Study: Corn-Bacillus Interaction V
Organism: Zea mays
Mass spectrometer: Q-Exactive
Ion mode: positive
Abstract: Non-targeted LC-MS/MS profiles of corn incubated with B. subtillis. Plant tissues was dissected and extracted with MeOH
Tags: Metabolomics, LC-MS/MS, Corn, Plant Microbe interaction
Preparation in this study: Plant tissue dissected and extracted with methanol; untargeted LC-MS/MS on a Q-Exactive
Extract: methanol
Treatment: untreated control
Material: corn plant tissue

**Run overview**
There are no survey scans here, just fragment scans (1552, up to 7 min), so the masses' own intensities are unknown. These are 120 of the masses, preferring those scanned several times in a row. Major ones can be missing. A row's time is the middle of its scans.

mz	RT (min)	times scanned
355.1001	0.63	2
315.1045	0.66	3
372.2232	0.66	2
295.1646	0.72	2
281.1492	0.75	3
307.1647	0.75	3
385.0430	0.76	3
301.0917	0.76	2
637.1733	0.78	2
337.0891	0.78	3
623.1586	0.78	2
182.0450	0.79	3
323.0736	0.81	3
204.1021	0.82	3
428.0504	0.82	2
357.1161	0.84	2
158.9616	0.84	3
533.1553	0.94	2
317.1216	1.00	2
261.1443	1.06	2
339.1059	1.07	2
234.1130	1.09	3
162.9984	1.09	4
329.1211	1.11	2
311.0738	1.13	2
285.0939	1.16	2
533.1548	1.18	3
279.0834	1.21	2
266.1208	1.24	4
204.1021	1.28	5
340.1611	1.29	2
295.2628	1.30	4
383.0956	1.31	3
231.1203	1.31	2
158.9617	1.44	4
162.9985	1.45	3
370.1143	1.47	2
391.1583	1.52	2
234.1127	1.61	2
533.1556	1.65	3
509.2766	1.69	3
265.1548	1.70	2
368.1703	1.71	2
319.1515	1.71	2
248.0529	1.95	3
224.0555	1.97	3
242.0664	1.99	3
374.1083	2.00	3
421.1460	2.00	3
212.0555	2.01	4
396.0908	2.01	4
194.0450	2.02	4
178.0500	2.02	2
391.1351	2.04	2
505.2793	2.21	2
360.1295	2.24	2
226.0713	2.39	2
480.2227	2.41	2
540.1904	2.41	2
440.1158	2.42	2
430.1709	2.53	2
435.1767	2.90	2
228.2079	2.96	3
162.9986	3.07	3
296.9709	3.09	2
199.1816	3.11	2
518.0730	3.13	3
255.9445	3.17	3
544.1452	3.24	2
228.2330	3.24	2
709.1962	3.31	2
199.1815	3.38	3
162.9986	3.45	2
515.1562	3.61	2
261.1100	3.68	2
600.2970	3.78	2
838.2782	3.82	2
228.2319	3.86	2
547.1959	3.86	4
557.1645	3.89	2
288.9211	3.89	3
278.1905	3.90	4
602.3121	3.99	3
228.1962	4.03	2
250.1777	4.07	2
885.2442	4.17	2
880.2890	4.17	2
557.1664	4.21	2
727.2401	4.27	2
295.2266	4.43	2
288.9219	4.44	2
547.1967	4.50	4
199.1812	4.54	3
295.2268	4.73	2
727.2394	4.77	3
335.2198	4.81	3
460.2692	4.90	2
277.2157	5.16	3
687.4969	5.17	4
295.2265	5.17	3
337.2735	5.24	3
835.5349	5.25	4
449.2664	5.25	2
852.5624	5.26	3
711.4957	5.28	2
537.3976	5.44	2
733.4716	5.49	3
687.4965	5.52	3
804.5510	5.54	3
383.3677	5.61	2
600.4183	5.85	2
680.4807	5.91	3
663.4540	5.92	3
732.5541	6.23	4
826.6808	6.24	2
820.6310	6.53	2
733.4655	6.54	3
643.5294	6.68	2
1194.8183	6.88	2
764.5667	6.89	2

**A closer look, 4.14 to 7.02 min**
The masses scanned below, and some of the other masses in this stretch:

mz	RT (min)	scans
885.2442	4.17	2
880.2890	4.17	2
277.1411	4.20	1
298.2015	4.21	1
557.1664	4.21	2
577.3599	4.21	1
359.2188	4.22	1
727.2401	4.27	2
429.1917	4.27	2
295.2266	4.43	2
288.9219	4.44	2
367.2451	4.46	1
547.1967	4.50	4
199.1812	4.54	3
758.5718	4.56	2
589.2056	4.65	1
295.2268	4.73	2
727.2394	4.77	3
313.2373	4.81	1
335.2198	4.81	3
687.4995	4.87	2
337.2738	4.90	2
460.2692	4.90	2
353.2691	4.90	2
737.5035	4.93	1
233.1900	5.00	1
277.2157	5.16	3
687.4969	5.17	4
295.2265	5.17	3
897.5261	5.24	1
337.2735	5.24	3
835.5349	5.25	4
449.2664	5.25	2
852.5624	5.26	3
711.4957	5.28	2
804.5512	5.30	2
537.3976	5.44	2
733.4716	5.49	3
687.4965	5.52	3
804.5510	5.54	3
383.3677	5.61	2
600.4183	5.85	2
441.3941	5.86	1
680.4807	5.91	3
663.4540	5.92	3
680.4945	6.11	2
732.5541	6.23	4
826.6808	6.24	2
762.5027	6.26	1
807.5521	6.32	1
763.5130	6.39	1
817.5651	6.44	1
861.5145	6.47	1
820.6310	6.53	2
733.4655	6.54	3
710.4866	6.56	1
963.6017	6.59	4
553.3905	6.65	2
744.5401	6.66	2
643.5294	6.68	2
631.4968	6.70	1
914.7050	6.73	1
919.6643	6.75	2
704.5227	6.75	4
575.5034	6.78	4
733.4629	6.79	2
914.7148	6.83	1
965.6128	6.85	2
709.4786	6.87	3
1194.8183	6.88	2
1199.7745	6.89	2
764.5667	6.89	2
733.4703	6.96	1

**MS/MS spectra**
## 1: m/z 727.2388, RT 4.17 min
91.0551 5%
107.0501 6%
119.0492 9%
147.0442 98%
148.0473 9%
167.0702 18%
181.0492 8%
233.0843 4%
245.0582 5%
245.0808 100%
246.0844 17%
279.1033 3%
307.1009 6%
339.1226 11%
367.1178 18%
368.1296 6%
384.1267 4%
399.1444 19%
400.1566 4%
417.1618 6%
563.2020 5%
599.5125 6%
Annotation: C40H39O13+; most likely C40H38O13 as [M+H]+. No structure assigned.
Fragment ions: 91.0551 C7H7+; 107.0501 C7H7O+; 119.0492 C8H7O+; 147.0442 C9H7O2+; 167.0702 C9H11O3+; 181.0492 C9H9O4+; 245.0808 C14H13O4+; 307.1009 C12H19O9+; 339.1226 C20H19O5+; 367.1178 C21H19O6+; 399.1444 C22H23O7+
Possible structures for C40H38O13 [M+H]+ (probability): 0.10 COc1cc(C2OC(c3cc(OC)c(O)c(OC)c3)C(COC(=O)C=Cc3ccc(O)cc3)C2COC(=O)C=Cc2ccc(O)cc2)cc(C=O)c1O; 0.90 other

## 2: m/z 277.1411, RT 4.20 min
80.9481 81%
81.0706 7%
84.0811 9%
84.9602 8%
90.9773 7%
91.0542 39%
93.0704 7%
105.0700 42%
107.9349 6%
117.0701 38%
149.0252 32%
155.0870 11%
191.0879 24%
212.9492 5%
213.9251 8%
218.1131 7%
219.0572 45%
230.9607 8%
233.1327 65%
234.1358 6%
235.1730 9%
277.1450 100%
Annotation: Small ions: 105.0700 C8H9+, 93.0704 C7H9+, 91.0542 C7H7+, 84.0811 C5H10N+, 81.0706 C6H9+. No formula scored well. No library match.

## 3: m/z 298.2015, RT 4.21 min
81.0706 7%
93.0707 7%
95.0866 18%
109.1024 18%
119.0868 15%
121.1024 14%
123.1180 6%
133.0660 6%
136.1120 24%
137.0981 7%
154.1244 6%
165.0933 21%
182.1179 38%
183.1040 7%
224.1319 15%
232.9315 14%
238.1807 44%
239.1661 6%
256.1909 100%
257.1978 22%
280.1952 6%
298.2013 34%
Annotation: Ion formula C16H28NO4+; adduct and structure open. This scan alone may not settle the call.
Fragment ions: 81.0706 C6H9+; 93.0707 C7H9+; 136.1120 C9H14N+; 182.1179 C10H16NO2+; 238.1807 C14H24NO2+; 256.1909 C14H26NO3+; 298.2013 C16H28NO4+ (precursor)

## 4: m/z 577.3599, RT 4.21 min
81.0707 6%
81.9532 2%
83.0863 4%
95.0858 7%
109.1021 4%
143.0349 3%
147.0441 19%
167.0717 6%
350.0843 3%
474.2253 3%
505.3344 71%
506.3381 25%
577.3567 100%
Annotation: Ion formula probably C27H54NaO11+. This scan alone may not settle the call.
Fragment ions: 81.0707 C6H9+; 83.0863 C6H11+; 95.0858 C7H11+; 109.1021 C8H13+; 147.0441 C9H7O2+; 505.3344 C24H50NaO9+; 577.3567 C27H54NaO11+ (precursor)
Possible structures for C27H54O11 [M+Na]+ (probability): 0.32 CCCCCCCCOCCOCCOCCOCCOCCOCCOCCOCCOCCC(=O)O; 0.68 other

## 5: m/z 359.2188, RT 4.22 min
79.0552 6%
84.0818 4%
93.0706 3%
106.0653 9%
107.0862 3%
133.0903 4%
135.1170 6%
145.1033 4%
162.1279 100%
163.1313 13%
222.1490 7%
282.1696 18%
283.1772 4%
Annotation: Ion formula probably C17H31N2O6+. Another ion of the same compound would help confirm this.
Fragment ions: 79.0552 C6H7+; 84.0818 C5H10N+; 106.0653 C7H8N+; 135.1170 C10H15+; 162.1279 C11H16N+; 222.1490 C13H20NO2+; 282.1696 C15H24NO4+

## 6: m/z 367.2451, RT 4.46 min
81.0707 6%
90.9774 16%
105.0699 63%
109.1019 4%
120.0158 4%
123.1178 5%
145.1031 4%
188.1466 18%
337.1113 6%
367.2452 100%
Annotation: Small ions: 109.1019 C8H13+, 105.0699 C8H9+, 81.0707 C6H9+. No formula scored well. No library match.

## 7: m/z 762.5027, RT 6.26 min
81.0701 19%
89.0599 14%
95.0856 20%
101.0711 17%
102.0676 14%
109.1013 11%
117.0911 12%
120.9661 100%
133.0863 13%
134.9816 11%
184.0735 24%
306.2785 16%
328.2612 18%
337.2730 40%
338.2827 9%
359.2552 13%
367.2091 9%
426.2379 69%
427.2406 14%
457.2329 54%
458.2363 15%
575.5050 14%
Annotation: Ion formula probably C41H74NNaO8P+.
Fragment ions: 81.0701 C6H9+; 95.0856 C7H11+; 109.1013 C8H13+; 117.0911 C6H13O2+; 134.9816 CH5NaO4P+; 328.2612 C20H35NNaO+; 359.2552 C21H36NaO3+; 426.2379 C20H38NNaO5P+; 575.5050 C37H67O4+

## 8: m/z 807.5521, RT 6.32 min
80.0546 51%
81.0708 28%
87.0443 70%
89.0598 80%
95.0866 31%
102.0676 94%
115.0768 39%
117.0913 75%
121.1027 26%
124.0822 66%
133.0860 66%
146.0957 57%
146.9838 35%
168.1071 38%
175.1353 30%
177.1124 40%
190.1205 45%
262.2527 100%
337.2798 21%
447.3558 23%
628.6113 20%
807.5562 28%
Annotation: Small ions: 146.0957 C10H12N+, 133.0860 C6H13O3+, 117.0913 C6H13O2+, 89.0598 C4H9O2+, 87.0443 C4H7O2+. No formula scored well. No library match.

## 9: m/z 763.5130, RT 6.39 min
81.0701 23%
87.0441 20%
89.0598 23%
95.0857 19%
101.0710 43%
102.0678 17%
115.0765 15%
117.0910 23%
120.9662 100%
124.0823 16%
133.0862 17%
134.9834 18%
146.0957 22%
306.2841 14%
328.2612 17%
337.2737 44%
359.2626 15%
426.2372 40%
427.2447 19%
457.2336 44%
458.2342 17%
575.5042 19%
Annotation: Small ions: 146.0957 C10H12N+, 133.0862 C6H13O3+, 101.0710 C4H9N2O+, 95.0857 C7H11+, 89.0598 C4H9O2+, 87.0441 C4H7O2+, 81.0701 C6H9+. No formula scored well. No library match.

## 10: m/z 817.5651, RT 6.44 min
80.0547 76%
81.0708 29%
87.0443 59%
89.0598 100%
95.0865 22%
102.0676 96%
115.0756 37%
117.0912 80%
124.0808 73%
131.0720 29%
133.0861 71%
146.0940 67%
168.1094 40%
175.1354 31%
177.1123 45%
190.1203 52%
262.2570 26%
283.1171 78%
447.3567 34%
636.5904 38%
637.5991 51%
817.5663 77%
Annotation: Small ions: 133.0861 C6H13O3+, 117.0912 C6H13O2+, 115.0756 C6H11O2+, 89.0598 C4H9O2+, 87.0443 C4H7O2+. No formula scored well. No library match.

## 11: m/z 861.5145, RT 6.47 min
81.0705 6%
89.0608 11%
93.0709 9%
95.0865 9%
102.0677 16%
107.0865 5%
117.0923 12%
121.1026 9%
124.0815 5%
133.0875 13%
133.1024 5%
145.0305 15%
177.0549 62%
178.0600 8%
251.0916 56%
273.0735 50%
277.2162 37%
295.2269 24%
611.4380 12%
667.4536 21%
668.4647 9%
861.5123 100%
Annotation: Small ions: 81.0705 C6H9+. No formula scored well. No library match.

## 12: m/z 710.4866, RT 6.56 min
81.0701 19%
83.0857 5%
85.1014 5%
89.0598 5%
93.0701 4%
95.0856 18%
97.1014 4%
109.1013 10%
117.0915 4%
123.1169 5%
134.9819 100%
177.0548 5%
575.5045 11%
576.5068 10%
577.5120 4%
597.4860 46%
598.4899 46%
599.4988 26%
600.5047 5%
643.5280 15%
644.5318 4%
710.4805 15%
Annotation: Small ions: 109.1013 C8H13+, 95.0856 C7H11+, 89.0598 C4H9O2+, 85.1014 C6H13+, 81.0701 C6H9+. No formula scored well. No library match.

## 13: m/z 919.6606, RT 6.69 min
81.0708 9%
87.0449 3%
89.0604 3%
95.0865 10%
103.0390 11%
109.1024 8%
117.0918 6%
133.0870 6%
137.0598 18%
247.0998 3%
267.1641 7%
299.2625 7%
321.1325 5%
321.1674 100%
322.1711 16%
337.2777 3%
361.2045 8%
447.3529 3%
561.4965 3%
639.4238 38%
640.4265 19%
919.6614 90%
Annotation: Small ions: 117.0918 C6H13O2+, 103.0390 C4H7O3+, 81.0708 C6H9+. No formula scored well. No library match.

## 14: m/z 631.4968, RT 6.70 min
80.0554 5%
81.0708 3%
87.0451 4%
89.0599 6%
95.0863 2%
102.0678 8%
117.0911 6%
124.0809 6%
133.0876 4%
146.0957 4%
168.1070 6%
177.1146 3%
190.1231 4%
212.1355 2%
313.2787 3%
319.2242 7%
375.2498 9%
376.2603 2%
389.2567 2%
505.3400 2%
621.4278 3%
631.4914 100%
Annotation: Small ions: 146.0957 C10H12N+, 117.0911 C6H13O2+, 95.0863 C7H11+, 89.0599 C4H9O2+. No formula scored well. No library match.

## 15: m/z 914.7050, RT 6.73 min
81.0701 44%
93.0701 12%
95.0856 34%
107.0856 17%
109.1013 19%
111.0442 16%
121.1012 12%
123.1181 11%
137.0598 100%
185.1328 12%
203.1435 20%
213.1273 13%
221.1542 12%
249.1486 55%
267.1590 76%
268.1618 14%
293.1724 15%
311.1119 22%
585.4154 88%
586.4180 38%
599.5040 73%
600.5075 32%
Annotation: Small ions: 121.1012 C9H13+, 111.0442 C6H7O2+, 109.1013 C8H13+, 107.0856 C8H11+, 95.0856 C7H11+, 93.0701 C7H9+, 81.0701 C6H9+. No formula scored well. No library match.

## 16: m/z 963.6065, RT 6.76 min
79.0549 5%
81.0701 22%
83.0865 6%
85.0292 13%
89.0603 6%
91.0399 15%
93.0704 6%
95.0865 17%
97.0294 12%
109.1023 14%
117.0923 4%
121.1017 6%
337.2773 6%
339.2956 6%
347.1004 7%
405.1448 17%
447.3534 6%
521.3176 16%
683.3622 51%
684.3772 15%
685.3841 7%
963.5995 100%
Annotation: Small ions: 121.1017 C9H13+, 93.0704 C7H9+, 91.0399 C3H7O3+, 89.0603 C4H9O2+, 85.0292 C4H5O2+, 81.0701 C6H9+, 79.0549 C6H7+. No formula scored well. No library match.

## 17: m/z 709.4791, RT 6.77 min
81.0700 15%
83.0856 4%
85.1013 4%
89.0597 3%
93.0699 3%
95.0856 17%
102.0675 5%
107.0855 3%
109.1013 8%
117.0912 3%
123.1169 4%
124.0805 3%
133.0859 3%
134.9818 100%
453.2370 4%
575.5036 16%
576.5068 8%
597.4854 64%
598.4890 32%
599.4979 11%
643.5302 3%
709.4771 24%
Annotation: C38H71NaO8P+; most likely C38H71O8P as [M+Na]+. No structure assigned. Class: Glycerophospholipids.
Fragment ions: 81.0700 C6H9+; 83.0856 C6H11+; 85.1013 C6H13+; 95.0856 C7H11+; 109.1013 C8H13+; 134.9818 CH5NaO4P+; 453.2370 C22H39NaO6P+; 709.4771 C38H71NaO8P+ (precursor)
Possible structures for C38H71O8P [M+Na]+ (probability): 0.21 CCCCCC=CCC=CCCCCCCCC(=O)OC(COC(=O)CCCCCCCCCCCCCCC)COP(=O)(O)OC; 0.04 CCCC=CCC=CCCCCCCCC(=O)OC(COC(=O)CCCCCCCCCCCCCCCCC)COP(=O)(O)OC; 0.03 CCCCCC=CCC=CCCCCCCCCCC(=O)OC(COC(=O)CCCCCCCCCCCCC)COP(=O)(O)OC; 0.03 CCCCCCC=CCC=CCCCCCCCC(=O)OC(COC(=O)CCCCCCCCCCCCCC)COP(=O)(O)OC; 0.69 other

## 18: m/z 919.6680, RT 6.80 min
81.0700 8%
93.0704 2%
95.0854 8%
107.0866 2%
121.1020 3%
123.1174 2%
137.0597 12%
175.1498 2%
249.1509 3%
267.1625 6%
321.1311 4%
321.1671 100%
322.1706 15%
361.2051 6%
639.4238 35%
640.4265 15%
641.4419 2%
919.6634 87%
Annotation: Small ions: 95.0854 C7H11+, 81.0700 C6H9+. No formula scored well. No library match.

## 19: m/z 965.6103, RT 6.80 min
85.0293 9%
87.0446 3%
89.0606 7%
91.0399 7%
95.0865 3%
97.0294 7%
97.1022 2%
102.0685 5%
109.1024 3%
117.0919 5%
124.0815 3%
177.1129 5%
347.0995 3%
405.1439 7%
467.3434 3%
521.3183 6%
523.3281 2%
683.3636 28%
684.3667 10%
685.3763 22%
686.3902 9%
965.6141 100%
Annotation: Ion formula probably C51H91NaO13P+. This scan alone may not settle the call.
Fragment ions: 85.0293 C4H5O2+; 87.0446 C4H7O2+; 91.0399 C3H7O3+; 95.0865 C7H11+; 97.0294 C5H5O2+; 97.1022 C7H13+; 117.0919 C6H13O2+; 405.1439 C19H27NaO6P+; 965.6141 C51H91NaO13P+ (precursor)

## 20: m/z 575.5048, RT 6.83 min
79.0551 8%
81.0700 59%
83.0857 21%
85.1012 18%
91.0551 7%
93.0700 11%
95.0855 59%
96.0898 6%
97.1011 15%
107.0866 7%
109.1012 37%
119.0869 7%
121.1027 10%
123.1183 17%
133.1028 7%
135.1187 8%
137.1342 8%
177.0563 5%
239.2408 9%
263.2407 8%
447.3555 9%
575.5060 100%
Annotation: Ranked ion formulas (unconfirmed): C37H67O4+ 0.57. If right, neutral C37H66O4, [M+H]+. Assuming C37H67O4+: fragment formulas: 109.1012 C8H13+, 97.1011 C7H13+, 95.0855 C7H11+, 93.0700 C7H9+, 91.0551 C7H7+, 85.1012 C6H13+, 83.0857 C6H11+, 81.0700 C6H9+, 79.0551 C6H7+. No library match.

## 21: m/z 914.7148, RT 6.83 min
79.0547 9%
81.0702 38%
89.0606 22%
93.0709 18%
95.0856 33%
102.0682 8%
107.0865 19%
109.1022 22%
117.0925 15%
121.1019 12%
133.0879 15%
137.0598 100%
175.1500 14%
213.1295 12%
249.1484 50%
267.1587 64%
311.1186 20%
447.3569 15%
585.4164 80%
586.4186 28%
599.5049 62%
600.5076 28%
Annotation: Small ions: 121.1019 C9H13+, 95.0856 C7H11+, 89.0606 C4H9O2+, 81.0702 C6H9+, 79.0547 C6H7+. No formula scored well. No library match.

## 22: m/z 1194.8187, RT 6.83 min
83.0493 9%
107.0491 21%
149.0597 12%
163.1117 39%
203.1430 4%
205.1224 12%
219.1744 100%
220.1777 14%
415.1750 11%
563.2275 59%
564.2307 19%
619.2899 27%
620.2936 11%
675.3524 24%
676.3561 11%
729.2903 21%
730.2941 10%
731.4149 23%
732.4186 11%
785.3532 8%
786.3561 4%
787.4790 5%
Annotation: [M+NH4]+ of C73H108O12, probably Antioxidant 1010, CC(C)(C)c1cc(CCC(=O)OCC(COC(=O)CCc2cc(C(C)(C)C)c(O)c(C(C)(C)C)c2)(COC(=O)CCc2cc(C(C)(C)C)c(O)c(C(C)(C)C)c2)COC(=O)CCc2cc(C(C)(C)C)c(O)c(C(C)(C)C)c2)cc(C(C)(C)C)c1O.
Fragment ions: 83.0493 C5H7O+; 107.0491 C7H7O+ hydroxybenzyl; 149.0597 C9H9O2+; 163.1117 C11H15O+; 203.1430 C14H19O+; 205.1224 C13H17O2+; 219.1744 C15H23O+ (*Cc1cc(C(C)(C)C)c(O)c(C(C)(C)C)c1); 415.1750 C23H27O7+; 675.3524 C40H51O9+; 729.2903 C41H45O12+; 731.4149 C44H59O9+; 785.3532 C45H53O12+; 787.4790 C48H67O9+
Possible structures for C73H108O12 [M+NH4]+ (probability): 0.84 Antioxidant 1010, CC(C)(C)c1cc(CCC(=O)OCC(COC(=O)CCc2cc(C(C)(C)C)c(O)c(C(C)(C)C)c2)(COC(=O)CCc2cc(C(C)(C)C)c(O)c(C(C)(C)C)c2)COC(=O)CCc2cc(C(C)(C)C)c(O)c(C(C)(C)C)c2)cc(C(C)(C)C)c1O; 0.16 other

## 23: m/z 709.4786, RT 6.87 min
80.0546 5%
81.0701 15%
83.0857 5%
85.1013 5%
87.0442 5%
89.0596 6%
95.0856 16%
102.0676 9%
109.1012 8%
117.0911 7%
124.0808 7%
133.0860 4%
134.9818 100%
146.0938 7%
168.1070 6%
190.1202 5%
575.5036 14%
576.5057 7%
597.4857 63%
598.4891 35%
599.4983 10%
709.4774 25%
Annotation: C38H71NaO8P+; most likely C38H71O8P as [M+Na]+. No structure assigned.
Fragment ions: 81.0701 C6H9+; 83.0857 C6H11+; 85.1013 C6H13+; 87.0442 C4H7O2+; 95.0856 C7H11+; 109.1012 C8H13+; 117.0911 C6H13O2+; 134.9818 CH5NaO4P+; 599.4983 C37H68NaO4+; 709.4774 C38H71NaO8P+ (precursor)
Possible structures for C38H71O8P [M+Na]+ (probability): 0.21 CCCCCC=CCC=CCCCCCCCC(=O)OC(COC(=O)CCCCCCCCCCCCCCC)COP(=O)(O)OC; 0.04 CCCC=CCC=CCCCCCCCC(=O)OC(COC(=O)CCCCCCCCCCCCCCCCC)COP(=O)(O)OC; 0.03 CCCCCC=CCC=CCCCCCCCCCC(=O)OC(COC(=O)CCCCCCCCCCCCC)COP(=O)(O)OC; 0.03 CCCCCCC=CCC=CCCCCCCCC(=O)OC(COC(=O)CCCCCCCCCCCCCC)COP(=O)(O)OC; 0.69 other

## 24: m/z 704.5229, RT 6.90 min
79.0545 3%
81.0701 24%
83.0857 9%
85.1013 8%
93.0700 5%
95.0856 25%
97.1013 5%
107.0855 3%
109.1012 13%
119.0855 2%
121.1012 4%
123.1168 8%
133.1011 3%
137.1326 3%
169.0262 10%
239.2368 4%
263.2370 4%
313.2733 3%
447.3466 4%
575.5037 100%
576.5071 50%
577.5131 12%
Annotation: C38H75NO8P+; most likely C38H71O8P as [M+NH4]+. No structure assigned. Class: Glycerophospholipids.
Fragment ions: 81.0701 C6H9+; 83.0857 C6H11+; 85.1013 C6H13+; 93.0700 C7H9+; 95.0856 C7H11+; 97.1013 C7H13+; 109.1012 C8H13+; 121.1012 C9H13+; 123.1168 C9H15+; 169.0262 C4H10O5P+; 239.2368 C16H31O+; 263.2370 C18H31O+; 575.5037 C37H67O4+

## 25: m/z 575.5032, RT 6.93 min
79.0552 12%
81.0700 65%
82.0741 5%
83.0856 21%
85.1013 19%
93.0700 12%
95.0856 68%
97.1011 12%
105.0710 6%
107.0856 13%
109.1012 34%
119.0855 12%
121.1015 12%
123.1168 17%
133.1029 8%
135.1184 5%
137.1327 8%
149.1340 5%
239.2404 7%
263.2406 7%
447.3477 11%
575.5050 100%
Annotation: Ranked ion formulas (unconfirmed): C37H67O4+ 0.55. Assuming C37H67O4+: fragment formulas: 447.3477 C28H47O4+, 137.1327 C10H17+, 123.1168 C9H15+, 121.1015 C9H13+, 119.0855 C9H11+, 109.1012 C8H13+, 107.0856 C8H11+, 97.1011 C7H13+, 95.0856 C7H11+, 93.0700 C7H9+, 85.1013 C6H13+, 83.0856 C6H11+, 81.0700 C6H9+, 79.0552 C6H7+. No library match.

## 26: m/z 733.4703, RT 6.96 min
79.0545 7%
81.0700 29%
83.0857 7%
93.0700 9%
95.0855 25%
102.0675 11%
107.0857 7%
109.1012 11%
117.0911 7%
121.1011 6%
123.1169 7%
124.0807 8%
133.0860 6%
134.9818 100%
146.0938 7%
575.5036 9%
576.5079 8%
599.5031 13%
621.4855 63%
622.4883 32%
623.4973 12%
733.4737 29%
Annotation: Small ions: 133.0860 C6H13O3+, 123.1169 C9H15+, 121.1011 C9H13+, 117.0911 C6H13O2+, 109.1012 C8H13+, 107.0857 C8H11+, 95.0855 C7H11+, 93.0700 C7H9+, 83.0857 C6H11+, 81.0700 C6H9+, 79.0545 C6H7+. No formula scored well. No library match.

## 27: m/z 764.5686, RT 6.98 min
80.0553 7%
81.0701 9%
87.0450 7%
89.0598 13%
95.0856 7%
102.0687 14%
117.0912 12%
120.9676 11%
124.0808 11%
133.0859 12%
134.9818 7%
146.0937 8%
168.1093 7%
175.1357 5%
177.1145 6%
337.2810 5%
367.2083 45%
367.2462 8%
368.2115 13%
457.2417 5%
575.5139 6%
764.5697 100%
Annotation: Ion formula probably C42H79NNaO9+. This scan alone may not settle the call.
Fragment ions: 81.0701 C6H9+; 87.0450 C4H7O2+; 95.0856 C7H11+; 117.0912 C6H13O2+; 146.0937 C8H13NNa+; 175.1357 C12H17N+•; 367.2083 C18H32NaO6+; 764.5697 C42H79NNaO9+ (precursor)

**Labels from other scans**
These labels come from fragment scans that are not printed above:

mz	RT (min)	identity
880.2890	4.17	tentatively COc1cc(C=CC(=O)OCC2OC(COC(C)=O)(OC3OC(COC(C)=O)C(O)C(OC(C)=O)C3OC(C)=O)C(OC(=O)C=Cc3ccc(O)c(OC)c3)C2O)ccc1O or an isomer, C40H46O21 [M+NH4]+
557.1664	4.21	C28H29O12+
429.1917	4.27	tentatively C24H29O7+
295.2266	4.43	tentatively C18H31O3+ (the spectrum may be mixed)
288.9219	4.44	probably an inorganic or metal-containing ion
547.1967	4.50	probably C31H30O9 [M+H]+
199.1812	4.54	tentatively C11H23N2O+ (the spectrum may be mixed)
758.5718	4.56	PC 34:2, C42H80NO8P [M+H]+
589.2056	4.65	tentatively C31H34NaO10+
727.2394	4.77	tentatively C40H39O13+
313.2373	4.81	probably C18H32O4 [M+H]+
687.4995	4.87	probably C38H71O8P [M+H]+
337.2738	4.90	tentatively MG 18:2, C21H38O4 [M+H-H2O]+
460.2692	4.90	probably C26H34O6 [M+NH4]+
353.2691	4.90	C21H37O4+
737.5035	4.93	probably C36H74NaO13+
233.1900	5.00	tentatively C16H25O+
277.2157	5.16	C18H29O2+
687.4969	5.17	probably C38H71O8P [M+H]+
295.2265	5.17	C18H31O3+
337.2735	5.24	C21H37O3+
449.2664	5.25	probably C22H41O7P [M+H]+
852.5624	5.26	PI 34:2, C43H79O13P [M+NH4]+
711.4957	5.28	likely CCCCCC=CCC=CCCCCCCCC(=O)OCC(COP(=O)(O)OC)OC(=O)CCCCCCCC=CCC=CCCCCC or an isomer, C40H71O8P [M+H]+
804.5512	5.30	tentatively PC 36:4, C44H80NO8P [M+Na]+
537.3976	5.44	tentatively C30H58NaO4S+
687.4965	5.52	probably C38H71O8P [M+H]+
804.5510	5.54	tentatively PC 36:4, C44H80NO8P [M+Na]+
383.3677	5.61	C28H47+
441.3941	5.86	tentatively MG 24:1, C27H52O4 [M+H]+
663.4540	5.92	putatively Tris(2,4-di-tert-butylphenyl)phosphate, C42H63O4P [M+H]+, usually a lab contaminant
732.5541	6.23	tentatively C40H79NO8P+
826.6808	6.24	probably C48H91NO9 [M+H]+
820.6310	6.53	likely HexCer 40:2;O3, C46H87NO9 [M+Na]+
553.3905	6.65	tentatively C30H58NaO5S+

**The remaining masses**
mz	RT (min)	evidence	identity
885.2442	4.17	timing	probably [M+Na]+ of the molecule that gives 880.2890 (C40H46O21)
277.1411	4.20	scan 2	not assigned
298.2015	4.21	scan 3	probably C16H28NO4+
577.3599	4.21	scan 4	tentatively C27H54NaO11+
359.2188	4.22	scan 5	tentatively C17H31N2O6+
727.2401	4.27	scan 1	probably C40H38O13 [M+H]+
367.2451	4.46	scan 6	not assigned
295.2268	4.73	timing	probably [M+H-H2O]+ of the molecule that gives 313.2373 (C18H32O4)
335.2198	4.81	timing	probably [M+Na]+ of the molecule that gives 313.2373 (C18H32O4)
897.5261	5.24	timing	probably [2M+H]+ of the molecule that gives 449.2664 (C22H41O7P)
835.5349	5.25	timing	probably [M+H]+ of the molecule that gives 852.5624 (PI 34:2)
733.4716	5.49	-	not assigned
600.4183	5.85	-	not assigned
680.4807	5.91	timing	probably [M+NH4]+ of the molecule that gives 663.4540 (putatively Tris(2,4-di-tert-butylphenyl)phosphate), usually a lab contaminant
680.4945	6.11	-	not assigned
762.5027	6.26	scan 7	tentatively C41H74NNaO8P+
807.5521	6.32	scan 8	not assigned
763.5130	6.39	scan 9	not assigned
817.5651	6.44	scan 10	not assigned
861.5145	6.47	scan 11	not assigned
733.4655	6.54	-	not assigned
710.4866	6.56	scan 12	not assigned
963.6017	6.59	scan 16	not assigned
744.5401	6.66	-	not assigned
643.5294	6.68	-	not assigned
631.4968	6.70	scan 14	not assigned
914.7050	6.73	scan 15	not assigned
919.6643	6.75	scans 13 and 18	not assigned
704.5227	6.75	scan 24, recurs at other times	probably C38H71O8P [M+NH4]+ (perhaps background, or a peak's tail)
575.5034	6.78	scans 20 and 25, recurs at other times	not assigned (perhaps background, or a peak's tail)
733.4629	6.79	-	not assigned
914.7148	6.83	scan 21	not assigned
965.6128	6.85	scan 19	tentatively C51H91NaO13P+
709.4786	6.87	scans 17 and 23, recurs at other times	probably C38H71O8P [M+Na]+ (perhaps background, or a peak's tail)
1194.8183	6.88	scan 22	likely Antioxidant 1010, C73H108O12 [M+NH4]+, usually a lab contaminant
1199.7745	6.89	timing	probably [M+Na]+ of the molecule that gives 1194.8183 (likely Antioxidant 1010), usually a lab contaminant
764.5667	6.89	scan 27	tentatively C42H79NNaO9+
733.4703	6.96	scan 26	not assigned

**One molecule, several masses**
- At 4.17 min, 2 masses probably come from one molecule, tentatively COc1cc(C=CC(=O)OCC2OC(COC(C)=O)(OC3OC(COC(C)=O)C(O)C(OC(C)=O)C3OC(C)=O)C(OC(=O)C=Cc3ccc(O)c(OC)c3)C2O)ccc1O or an isomer (C40H46O21): 880.2890 [M+NH4]+ and 885.2442 [M+Na]+.
- At 4.81 min, 3 masses probably come from one molecule, C18H32O4: 313.2373 [M+H]+, 335.2198 [M+Na]+ and 295.2268 [M+H-H2O]+.
- At 5.25 min, 2 masses probably come from one molecule, C22H41O7P: 449.2664 [M+H]+ and 897.5261 [2M+H]+.
- At 5.26 min, 2 masses probably come from one molecule, PI 34:2 (C43H79O13P): 852.5624 [M+NH4]+ and 835.5349 [M+H]+.
- At 5.92 min, 2 masses probably come from one molecule, putatively Tris(2,4-di-tert-butylphenyl)phosphate (C42H63O4P), usually a lab contaminant: 663.4540 [M+H]+ and 680.4807 [M+NH4]+.
- At 6.88 min, 2 masses probably come from one molecule, likely Antioxidant 1010 (C73H108O12), usually a lab contaminant: 1194.8183 [M+NH4]+ and 1199.7745 [M+Na]+.